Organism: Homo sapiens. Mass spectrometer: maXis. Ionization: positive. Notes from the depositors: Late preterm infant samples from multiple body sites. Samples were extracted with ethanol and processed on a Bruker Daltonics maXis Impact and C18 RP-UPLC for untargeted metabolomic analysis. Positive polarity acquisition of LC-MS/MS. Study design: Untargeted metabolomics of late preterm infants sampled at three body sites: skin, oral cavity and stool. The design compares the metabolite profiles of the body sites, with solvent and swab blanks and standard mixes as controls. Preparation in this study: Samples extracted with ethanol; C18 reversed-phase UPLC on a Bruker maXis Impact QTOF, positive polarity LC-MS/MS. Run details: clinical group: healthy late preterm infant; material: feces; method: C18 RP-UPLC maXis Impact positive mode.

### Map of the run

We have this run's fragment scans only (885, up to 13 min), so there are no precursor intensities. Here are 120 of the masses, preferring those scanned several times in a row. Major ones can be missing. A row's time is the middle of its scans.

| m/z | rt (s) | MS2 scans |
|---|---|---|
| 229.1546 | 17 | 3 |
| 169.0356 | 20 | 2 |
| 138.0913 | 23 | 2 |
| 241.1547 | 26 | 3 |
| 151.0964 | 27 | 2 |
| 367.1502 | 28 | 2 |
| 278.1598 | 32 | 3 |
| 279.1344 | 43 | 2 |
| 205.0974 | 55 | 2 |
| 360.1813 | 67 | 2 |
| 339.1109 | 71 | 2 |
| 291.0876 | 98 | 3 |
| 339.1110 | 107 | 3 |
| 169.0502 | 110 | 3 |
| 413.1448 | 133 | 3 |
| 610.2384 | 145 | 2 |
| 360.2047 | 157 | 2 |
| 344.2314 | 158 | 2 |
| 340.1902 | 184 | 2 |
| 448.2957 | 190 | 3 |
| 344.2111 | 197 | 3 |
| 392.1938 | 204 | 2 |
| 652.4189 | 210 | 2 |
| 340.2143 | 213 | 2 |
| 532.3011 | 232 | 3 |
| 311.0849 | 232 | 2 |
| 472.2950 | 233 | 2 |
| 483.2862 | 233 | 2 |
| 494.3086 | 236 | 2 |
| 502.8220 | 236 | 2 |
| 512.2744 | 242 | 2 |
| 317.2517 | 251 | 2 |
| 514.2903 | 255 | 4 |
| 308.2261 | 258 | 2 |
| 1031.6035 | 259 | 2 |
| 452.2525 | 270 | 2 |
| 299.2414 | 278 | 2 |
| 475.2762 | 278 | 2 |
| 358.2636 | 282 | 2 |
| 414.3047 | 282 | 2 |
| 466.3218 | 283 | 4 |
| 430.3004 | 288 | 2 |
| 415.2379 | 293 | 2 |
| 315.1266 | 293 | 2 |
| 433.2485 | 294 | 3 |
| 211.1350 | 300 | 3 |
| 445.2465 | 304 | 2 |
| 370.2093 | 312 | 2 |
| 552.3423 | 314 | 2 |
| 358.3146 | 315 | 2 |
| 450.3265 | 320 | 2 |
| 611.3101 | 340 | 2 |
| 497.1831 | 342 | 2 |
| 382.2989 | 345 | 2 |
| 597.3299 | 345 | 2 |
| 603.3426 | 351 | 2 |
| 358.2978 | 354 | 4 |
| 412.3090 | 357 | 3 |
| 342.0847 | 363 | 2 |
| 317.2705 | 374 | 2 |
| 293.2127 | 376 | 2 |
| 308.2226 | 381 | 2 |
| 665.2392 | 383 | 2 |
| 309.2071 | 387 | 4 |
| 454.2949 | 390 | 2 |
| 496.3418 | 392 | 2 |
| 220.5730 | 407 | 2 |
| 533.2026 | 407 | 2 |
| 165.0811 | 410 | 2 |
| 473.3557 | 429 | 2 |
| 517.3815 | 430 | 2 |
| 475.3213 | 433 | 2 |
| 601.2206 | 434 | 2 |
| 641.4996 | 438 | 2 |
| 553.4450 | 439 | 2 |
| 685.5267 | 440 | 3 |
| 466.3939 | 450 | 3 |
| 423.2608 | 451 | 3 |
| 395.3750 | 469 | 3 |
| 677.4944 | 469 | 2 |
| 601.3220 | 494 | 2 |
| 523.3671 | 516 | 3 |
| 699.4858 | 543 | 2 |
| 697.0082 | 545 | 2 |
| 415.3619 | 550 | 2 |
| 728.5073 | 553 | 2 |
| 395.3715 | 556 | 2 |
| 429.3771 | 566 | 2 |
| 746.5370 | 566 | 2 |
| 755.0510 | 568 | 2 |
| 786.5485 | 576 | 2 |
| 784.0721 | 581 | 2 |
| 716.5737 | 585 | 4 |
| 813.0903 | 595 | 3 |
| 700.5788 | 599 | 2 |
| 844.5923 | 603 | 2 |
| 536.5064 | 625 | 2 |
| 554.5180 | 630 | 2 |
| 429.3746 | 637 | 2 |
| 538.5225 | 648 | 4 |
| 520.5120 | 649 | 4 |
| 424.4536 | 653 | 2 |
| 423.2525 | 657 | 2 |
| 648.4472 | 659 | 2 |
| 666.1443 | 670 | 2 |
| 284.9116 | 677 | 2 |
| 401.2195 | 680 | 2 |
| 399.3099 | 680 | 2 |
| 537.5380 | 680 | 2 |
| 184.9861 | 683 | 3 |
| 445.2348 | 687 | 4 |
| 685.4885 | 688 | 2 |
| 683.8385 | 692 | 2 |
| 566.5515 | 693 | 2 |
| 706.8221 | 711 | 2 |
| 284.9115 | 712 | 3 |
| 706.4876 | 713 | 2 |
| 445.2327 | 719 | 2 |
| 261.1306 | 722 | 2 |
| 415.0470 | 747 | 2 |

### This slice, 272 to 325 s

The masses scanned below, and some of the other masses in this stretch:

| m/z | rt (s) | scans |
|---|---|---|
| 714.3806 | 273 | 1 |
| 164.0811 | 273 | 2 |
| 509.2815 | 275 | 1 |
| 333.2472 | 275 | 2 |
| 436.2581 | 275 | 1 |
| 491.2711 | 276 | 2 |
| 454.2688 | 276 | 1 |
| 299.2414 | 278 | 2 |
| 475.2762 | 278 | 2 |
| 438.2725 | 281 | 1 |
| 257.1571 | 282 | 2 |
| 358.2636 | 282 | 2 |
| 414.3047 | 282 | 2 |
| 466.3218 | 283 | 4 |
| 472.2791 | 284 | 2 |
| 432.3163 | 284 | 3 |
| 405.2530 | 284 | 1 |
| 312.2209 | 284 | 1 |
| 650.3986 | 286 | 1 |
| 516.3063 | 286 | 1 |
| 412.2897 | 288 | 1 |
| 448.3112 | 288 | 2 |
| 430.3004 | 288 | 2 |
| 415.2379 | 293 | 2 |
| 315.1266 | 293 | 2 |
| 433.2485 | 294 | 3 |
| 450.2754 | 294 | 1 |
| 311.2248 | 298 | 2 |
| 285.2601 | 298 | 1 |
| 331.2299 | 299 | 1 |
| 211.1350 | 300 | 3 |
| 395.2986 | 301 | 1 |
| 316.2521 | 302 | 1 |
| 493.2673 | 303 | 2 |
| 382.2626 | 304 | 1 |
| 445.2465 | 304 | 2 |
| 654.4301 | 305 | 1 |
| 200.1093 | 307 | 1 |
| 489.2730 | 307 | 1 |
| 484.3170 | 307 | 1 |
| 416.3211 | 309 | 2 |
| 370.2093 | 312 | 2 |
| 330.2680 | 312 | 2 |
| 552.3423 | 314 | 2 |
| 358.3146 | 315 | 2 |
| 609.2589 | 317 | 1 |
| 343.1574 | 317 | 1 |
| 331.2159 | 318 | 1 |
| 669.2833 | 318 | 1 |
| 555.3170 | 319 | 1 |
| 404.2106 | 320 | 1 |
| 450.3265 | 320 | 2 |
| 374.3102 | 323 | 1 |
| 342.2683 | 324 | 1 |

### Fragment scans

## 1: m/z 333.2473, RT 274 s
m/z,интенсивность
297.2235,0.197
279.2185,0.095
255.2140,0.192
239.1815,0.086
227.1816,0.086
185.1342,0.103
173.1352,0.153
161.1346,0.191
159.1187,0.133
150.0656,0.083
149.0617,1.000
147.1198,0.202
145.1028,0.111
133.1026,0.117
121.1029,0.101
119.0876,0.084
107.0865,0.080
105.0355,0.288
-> Tentative composition C21H33O3+. (p = 0.71).
Structure candidates for C21H32O3 [M+H]+, most likely first:
17alpha-hydroxypregnenolone, CC(=O)C1(O)CCC2C3CC=C4CC(O)CCC4(C)C3CCC21C (0.06)
Alfaxalone, CC(=O)C1CCC2C3CCC4CC(O)CCC4(C)C3C(=O)CC12C (0.04)
not listed (0.90)

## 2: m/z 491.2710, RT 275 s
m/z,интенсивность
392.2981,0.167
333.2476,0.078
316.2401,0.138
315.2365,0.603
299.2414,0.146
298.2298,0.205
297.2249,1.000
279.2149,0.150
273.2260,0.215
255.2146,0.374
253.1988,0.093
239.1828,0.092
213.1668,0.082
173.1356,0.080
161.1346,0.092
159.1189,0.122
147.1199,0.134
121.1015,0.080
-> The ion is C27H39O8+. (p = 0.94)

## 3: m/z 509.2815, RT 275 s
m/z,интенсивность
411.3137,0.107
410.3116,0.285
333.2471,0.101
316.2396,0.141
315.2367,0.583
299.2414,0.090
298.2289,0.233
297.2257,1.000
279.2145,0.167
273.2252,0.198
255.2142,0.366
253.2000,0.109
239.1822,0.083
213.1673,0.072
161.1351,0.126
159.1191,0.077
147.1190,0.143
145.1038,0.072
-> Tentative composition C27H41O9+. Another ion of the same compound would help confirm this. (p = 0.52)

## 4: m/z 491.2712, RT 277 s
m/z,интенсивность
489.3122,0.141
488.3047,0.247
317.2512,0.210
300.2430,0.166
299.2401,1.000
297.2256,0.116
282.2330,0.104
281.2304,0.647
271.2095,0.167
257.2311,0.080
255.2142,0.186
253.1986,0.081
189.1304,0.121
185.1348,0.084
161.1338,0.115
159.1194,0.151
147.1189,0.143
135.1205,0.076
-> The ion is C27H39O8+. A better scan would help confirm this. (p = 0.91)

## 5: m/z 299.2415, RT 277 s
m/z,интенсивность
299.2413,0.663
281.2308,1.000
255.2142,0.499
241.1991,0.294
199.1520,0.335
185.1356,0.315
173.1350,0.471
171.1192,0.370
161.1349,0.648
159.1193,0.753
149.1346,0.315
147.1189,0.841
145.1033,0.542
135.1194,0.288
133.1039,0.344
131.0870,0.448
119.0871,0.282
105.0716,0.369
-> Tentative composition C21H31O+. (p = 0.80)

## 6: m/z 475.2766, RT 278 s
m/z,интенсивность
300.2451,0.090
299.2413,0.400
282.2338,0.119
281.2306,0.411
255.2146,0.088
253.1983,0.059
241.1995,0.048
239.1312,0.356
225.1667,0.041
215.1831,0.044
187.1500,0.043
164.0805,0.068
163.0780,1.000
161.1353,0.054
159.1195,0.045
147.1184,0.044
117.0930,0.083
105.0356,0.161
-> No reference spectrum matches. Ranked ion formulas (unconfirmed): C24H43O7S+ 0.18. Mass differences fit C6H8O6 to 299.2413.

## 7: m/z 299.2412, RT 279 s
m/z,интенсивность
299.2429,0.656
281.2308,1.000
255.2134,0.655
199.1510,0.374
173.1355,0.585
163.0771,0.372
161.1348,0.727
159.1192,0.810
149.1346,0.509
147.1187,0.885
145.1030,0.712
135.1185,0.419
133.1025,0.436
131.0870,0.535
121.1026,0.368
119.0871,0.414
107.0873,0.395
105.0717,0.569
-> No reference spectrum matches. Ranked ion formulas (unconfirmed): C21H31O+ 0.73; C18H35OS+ 0.16. Mass differences fit H2O to 281.2308. By mass alone: 149.1346 C11H17+, 135.1185 C10H15+, 121.1026 C9H13+, 107.0873 C8H11+.

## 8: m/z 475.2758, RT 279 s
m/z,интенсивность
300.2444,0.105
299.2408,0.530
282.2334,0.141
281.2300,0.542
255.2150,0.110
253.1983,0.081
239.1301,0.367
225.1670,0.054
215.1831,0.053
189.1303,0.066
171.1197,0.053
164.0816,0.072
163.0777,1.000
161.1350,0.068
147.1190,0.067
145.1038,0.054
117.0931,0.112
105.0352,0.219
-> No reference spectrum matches. Ranked ion formulas (unconfirmed): C24H43O7S+ 0.10. Mass differences fit C6H8O6 to 299.2408.

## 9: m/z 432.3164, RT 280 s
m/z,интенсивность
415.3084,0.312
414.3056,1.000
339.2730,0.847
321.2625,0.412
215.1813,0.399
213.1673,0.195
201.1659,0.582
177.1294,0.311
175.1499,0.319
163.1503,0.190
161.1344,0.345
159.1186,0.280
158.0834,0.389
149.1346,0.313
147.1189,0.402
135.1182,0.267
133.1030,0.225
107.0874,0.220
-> Tentatively glycodeoxycholic acid, CC(CCC(=O)NCC(=O)O)C1CCC2C3CCC4CC(O)CCC4(C)C3CC(O)C12C (C26H43NO5, [M+H-H2O]+). A better scan would help confirm this. (p = 0.55).
Structure candidates for C26H43NO5 [M+H-H2O]+, most likely first:
glycodeoxycholic acid, CC(CCC(=O)NCC(=O)O)C1CCC2C3CCC4CC(O)CCC4(C)C3CC(O)C12C (0.55)
not listed (0.45)

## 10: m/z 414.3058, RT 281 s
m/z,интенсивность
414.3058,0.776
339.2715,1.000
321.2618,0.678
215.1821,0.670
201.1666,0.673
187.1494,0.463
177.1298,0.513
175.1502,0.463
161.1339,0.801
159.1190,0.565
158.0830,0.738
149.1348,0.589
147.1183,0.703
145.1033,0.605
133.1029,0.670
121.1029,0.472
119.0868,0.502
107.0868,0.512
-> Comes out with scan 9, and the two masses fit one molecule, C26H43NO5, as [M+H-H2O]+ there and [M+H-2H2O]+ here. Without that clue: Tentatively Glycoursodeoxycholic acid, CC(CCC(=O)NCC(=O)O)C1CCC2C3C(O)CC4CC(O)CCC4(C)C3CCC12C (C26H43NO5, [M+H-2H2O]+). (p = 0.67).
Structure candidates for C26H43NO5 [M+H-2H2O]+, most likely first:
Glycoursodeoxycholic acid, CC(CCC(=O)NCC(=O)O)C1CCC2C3C(O)CC4CC(O)CCC4(C)C3CCC12C (0.67)
glycodeoxycholic acid, CC(CCC(=O)NCC(=O)O)C1CCC2C3CCC4CC(O)CCC4(C)C3CC(O)C12C (0.03)
Glycohyodeoxycholic acid, CC(CCC(=O)NCC(=O)O)C1CCC2C3CC(O)C4CC(O)CCC4(C)C3CCC12C (0.03)
not listed (0.27)

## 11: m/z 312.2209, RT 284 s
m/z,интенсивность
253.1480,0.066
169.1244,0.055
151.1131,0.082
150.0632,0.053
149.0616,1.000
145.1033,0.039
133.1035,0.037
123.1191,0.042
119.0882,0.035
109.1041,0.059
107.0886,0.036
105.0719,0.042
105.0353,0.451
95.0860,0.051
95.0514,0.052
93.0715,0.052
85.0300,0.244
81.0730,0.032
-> The ion is C17H30NO4+. (p = 0.98)

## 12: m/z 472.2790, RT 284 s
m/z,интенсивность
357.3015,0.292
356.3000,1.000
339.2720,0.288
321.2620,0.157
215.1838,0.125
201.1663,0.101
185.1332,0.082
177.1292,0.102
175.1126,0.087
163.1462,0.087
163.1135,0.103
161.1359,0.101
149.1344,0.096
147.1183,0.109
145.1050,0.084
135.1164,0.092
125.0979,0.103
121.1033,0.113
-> Ion C24H42NO6S+, likely [M+H]+ of C24H41NO6S; structure open. (p = 0.94).
Structure candidates for C24H41NO6S [M+H]+, most likely first:
CC(CCC(N)=O)C1CCC2C3C(O)CC4CC(OS(=O)(=O)O)CCC4(C)C3CCC12C (in silico) (0.17)
not listed (0.83)

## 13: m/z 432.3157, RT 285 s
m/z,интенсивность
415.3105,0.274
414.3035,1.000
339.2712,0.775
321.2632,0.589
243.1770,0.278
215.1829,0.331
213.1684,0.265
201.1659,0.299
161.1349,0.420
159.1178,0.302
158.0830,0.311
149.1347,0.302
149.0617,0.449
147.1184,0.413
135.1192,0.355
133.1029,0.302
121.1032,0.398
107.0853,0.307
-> Likely glycodeoxycholic acid, CC(CCC(=O)NCC(=O)O)C1CCC2C3CCC4CC(O)CCC4(C)C3CC(O)C12C (C26H43NO5, [M+H-H2O]+). (p = 0.73). Class: Steroids and steroid derivatives.
Structure candidates for C26H43NO5 [M+H-H2O]+, most likely first:
glycodeoxycholic acid, CC(CCC(=O)NCC(=O)O)C1CCC2C3CCC4CC(O)CCC4(C)C3CC(O)C12C (0.73)
not listed (0.27)

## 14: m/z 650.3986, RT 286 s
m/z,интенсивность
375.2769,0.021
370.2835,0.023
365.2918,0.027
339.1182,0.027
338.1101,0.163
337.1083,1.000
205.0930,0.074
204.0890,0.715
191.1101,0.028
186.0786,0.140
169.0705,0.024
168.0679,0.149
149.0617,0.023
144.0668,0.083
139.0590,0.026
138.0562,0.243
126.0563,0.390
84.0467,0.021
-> Tentative composition C35H56NO10+. (p = 0.67)

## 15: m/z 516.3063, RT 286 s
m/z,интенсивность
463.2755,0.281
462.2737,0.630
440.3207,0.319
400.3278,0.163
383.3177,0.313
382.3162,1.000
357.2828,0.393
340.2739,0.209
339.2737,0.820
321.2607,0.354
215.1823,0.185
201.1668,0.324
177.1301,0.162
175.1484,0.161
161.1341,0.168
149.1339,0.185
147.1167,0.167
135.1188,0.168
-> Tentative composition C26H46NO7S+. Another ion of the same compound would help confirm this. (p = 0.53)

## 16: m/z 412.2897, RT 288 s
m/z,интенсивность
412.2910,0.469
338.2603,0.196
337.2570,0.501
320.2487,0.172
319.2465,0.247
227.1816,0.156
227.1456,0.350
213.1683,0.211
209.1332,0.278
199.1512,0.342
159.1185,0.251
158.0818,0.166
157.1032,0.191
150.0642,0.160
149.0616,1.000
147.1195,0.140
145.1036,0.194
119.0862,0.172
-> Tentative composition C26H38NO3+. May be an in-source fragment. (p = 0.55)

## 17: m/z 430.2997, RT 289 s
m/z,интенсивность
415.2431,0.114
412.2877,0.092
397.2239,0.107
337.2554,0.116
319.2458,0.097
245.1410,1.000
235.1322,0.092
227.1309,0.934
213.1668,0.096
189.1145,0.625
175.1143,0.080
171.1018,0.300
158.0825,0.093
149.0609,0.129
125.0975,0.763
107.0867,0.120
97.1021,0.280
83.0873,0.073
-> [M+H-2H2O]+ of C26H43NO6; a weak lead is glycohyocholic acid, CC(CCC(=O)NCC(=O)O)C1CCC2C3C(O)C(O)C4CC(O)CCC4(C)C3CCC12C or something close to it. (p = 0.65).
Structure candidates for C26H43NO6 [M+H-2H2O]+, most likely first:
glycohyocholic acid, CC(CCC(=O)NCC(=O)O)C1CCC2C3C(O)C(O)C4CC(O)CCC4(C)C3CCC12C (0.08)
glycocholic acid, CC(CCC(=O)NCC(=O)O)C1CCC2C3C(O)CC4CC(O)CCC4(C)C3CC(O)C12C (0.05)
not listed (0.87)

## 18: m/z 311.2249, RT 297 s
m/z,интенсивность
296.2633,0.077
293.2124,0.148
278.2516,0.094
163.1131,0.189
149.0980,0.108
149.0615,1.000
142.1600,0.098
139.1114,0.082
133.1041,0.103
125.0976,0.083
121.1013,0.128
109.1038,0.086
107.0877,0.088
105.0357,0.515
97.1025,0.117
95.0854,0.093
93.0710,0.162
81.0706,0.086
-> The ion is C18H31O4+. (p = 0.99)

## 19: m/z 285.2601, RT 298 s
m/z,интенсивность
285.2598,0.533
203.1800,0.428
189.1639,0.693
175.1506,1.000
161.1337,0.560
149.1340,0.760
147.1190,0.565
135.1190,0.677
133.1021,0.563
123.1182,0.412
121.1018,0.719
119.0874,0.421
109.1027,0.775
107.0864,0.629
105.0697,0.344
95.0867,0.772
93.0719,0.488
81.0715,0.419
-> The ion is C21H33+. (p = 1.00).
Structure candidates, most likely first:
pregnanediol, CC(O)C1CCC2C3CCC4CC(O)CCC4(C)C3CCC12C as [M+H-2H2O]+ (0.45)
5alpha-pregnene-3beta-ol, C=CC1CCC2C3CCC4CC(O)CCC4(C)C3CCC12C as [M+H-H2O]+ (0.04)
not listed (0.51)

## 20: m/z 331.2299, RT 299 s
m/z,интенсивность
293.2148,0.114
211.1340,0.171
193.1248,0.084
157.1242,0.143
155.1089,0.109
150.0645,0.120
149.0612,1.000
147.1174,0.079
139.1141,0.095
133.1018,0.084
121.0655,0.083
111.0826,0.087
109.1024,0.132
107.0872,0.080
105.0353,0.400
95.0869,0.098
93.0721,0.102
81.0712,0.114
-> Tentative composition C21H31O3+. (p = 0.84)

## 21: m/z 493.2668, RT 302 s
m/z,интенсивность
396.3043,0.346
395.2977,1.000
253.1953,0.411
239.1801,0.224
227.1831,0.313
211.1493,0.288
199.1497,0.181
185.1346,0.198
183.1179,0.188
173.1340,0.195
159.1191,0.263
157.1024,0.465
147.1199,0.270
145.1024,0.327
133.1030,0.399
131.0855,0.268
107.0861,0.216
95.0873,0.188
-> Precursor ion composition C27H41O6S+; no structure assigned.

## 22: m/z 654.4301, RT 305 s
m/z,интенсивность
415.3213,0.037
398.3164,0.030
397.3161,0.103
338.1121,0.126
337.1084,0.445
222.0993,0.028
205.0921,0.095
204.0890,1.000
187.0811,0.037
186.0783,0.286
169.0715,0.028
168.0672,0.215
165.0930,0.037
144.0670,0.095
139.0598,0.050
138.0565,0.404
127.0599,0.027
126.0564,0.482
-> Ion C35H60NO10+, likely [M+H]+ of C35H59NO10; structure open. (p = 0.98).
Structure candidates for C35H59NO10 [M+H]+, most likely first:
CC(=O)NC1C(OC2CC3CC(O)CCC3(C)C3CC(O)C4(C)C(C(C)CCCC(C)C(=O)O)CCC4C23)OC(CO)C(O)C1O (in silico) (0.07)
CC(=O)NC1C(OC2CCC3(C)C(C2)CC(O)C2C3CC(O)C3(C)C(C(C)CCCC(C)C(=O)O)CCC23)OC(CO)C(O)C1O (in silico) (0.05)
CC(=O)NC1C(OC2CC3C(C(O)CC4CC(O)CCC43C)C3CCC(C(C)CCCC(C)C(=O)O)C23C)OC(CO)C(O)C1O (in silico) (0.05)
not listed (0.83)

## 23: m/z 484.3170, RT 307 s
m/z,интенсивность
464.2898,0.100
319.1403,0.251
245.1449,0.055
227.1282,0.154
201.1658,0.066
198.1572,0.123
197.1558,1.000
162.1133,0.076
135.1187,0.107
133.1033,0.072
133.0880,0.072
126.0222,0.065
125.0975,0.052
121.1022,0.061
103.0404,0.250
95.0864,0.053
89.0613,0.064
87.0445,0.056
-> Tentative composition C22H46NO10+. (p = 0.65)

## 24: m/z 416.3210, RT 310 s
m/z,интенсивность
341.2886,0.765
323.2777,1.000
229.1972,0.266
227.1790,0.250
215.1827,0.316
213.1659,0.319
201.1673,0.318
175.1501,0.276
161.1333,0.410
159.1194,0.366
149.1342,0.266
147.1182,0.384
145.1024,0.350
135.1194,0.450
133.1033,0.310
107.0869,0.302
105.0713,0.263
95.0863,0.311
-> [M+H-H2O]+ of C26H43NO4; probably Glycolithocholic acid, CC(CCC(=O)NCC(=O)O)C1CCC2C3CCC4CC(O)CCC4(C)C3CCC12C or a near isomer. (p = 0.89).
Structure candidates, most likely first:
Glycolithocholic acid, CC(CCC(=O)NCC(=O)O)C1CCC2C3CCC4CC(O)CCC4(C)C3CCC12C as [M+H-H2O]+ (0.31)
CC(CCC(=O)NCC(=O)O)C1CCC2C3CCC4CC=CCC4(C)C3CCC12C as [M+H]+ (in silico) (0.03)
not listed (0.66)

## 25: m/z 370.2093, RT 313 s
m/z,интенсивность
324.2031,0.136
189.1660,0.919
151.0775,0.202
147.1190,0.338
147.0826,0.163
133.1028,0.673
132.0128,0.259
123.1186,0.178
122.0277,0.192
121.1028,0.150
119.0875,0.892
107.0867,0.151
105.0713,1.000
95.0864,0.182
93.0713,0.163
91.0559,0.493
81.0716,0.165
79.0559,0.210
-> Ion C19H32NO4S+, likely [M+H]+ of C19H31NO4S; structure open. (p = 0.96)

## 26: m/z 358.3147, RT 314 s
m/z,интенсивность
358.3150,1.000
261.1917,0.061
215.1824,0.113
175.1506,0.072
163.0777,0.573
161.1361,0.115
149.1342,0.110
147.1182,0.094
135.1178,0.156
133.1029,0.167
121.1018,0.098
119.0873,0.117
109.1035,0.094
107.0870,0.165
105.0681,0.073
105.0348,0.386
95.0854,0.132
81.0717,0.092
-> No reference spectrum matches. No formula scored well. By mass alone: 149.1342 C11H17+, 109.1035 C8H13+, 107.0870 C8H11+, 81.0717 C6H9+.

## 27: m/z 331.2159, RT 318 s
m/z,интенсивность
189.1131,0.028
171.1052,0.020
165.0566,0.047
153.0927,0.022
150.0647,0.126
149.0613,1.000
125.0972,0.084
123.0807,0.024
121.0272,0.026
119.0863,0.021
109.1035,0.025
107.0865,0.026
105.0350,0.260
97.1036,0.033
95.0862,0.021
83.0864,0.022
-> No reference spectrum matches. Ranked ion formulas (unconfirmed): C17H31O6+ 0.15.

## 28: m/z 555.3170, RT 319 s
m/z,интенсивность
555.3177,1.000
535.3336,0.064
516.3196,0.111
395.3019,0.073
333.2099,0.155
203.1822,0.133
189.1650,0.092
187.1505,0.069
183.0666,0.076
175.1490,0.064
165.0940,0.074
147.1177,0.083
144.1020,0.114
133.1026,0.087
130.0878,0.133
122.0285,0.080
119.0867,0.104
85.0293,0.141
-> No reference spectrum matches. No formula scored well.

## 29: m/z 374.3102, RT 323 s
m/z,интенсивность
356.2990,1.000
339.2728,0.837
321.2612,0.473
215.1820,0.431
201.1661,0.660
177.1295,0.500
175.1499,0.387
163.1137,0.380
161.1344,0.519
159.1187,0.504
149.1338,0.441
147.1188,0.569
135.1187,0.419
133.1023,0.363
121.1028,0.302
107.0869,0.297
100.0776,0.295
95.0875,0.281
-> Tentative composition C24H40NO2+. (p = 0.63).
Structure candidates, most likely first:
CC(CCC(N)=O)C1CCC2C3C(O)CC4CC(O)CCC4(C)C3CCC12C as [M+H-H2O]+ (0.14)
CC(CCC(N)=O)C1CCC2C3CC=C4CC(O)CCC4(C)C3CCC12C as [M+H]+ (0.14)
CC(CCC(N)=O)C1CCC2C3CC(O)C4CC(O)CCC4(C)C3CCC12C as [M+H-H2O]+ (in silico) (0.06)
not listed (0.66)

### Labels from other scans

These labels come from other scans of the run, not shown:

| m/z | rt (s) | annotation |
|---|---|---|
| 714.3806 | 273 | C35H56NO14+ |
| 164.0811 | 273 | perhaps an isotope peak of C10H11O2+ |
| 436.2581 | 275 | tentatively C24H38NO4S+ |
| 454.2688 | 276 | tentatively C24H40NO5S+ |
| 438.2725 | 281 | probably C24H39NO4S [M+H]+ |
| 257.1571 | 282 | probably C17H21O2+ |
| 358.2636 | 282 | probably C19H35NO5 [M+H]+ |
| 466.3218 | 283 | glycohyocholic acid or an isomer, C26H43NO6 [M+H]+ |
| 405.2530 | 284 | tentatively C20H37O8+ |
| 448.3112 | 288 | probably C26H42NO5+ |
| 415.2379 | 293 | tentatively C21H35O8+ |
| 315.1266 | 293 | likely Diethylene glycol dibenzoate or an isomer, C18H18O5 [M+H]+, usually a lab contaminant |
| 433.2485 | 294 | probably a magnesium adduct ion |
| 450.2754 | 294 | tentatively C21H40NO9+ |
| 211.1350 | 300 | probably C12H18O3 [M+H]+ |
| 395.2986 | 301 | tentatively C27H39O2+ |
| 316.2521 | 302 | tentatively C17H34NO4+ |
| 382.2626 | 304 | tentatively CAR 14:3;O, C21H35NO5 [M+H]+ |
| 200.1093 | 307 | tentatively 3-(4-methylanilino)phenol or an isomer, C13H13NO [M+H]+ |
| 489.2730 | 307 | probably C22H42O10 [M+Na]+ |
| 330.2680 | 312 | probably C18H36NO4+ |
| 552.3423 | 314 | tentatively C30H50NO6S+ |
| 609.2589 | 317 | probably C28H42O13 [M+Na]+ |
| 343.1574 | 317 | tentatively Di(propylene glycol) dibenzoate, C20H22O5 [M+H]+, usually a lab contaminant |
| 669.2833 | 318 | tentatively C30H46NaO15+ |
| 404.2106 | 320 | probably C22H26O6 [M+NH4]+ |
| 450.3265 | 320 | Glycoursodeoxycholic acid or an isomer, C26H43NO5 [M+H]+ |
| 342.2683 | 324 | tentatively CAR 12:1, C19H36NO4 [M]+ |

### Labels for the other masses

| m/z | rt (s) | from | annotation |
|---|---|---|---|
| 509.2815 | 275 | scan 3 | tentatively C27H41O9+ |
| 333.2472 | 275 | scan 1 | tentatively C21H33O3+ |
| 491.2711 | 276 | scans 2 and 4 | C27H39O8+ |
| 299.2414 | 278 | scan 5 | tentatively C21H31O+ |
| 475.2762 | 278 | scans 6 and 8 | unassigned |
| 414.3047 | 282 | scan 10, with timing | tentatively Glycoursodeoxycholic acid, C26H43NO5 [M+H-2H2O]+, though it may just be [M+H-2H2O]+ of the molecule that gives 432.3163 (likely glycodeoxycholic acid) |
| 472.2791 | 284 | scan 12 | probably C24H41NO6S [M+H]+ |
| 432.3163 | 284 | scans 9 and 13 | likely glycodeoxycholic acid, C26H43NO5 [M+H-H2O]+ |
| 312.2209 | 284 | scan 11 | C17H30NO4+ |
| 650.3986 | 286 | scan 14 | tentatively C35H56NO10+ |
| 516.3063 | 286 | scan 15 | tentatively C26H46NO7S+ |
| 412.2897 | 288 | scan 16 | tentatively C26H38NO3+ |
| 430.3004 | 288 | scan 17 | tentatively glycohyocholic acid or an isomer, C26H43NO6 [M+H-2H2O]+ |
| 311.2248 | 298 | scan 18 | C18H31O4+ |
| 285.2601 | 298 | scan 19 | C21H33+ |
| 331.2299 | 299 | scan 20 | tentatively C21H31O3+ |
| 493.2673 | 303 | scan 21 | C27H41O6S+ |
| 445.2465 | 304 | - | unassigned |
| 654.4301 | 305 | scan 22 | probably C35H59NO10 [M+H]+ |
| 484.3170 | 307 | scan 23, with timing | probably [M+NH4]+ of the molecule that gives 489.2730 (C22H42O10) |
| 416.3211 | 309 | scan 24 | likely Glycolithocholic acid or an isomer, C26H43NO4 [M+H-H2O]+ |
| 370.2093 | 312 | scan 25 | probably C19H31NO4S [M+H]+ |
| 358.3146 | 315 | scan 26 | unassigned |
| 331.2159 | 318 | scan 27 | unassigned |
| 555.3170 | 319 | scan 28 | unassigned |
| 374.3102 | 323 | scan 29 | tentatively C24H40NO2+ |

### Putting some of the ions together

- At 307 s, 2 masses probably come from one molecule, C22H42O10: 489.2730 [M+Na]+ and 484.3170 [M+NH4]+.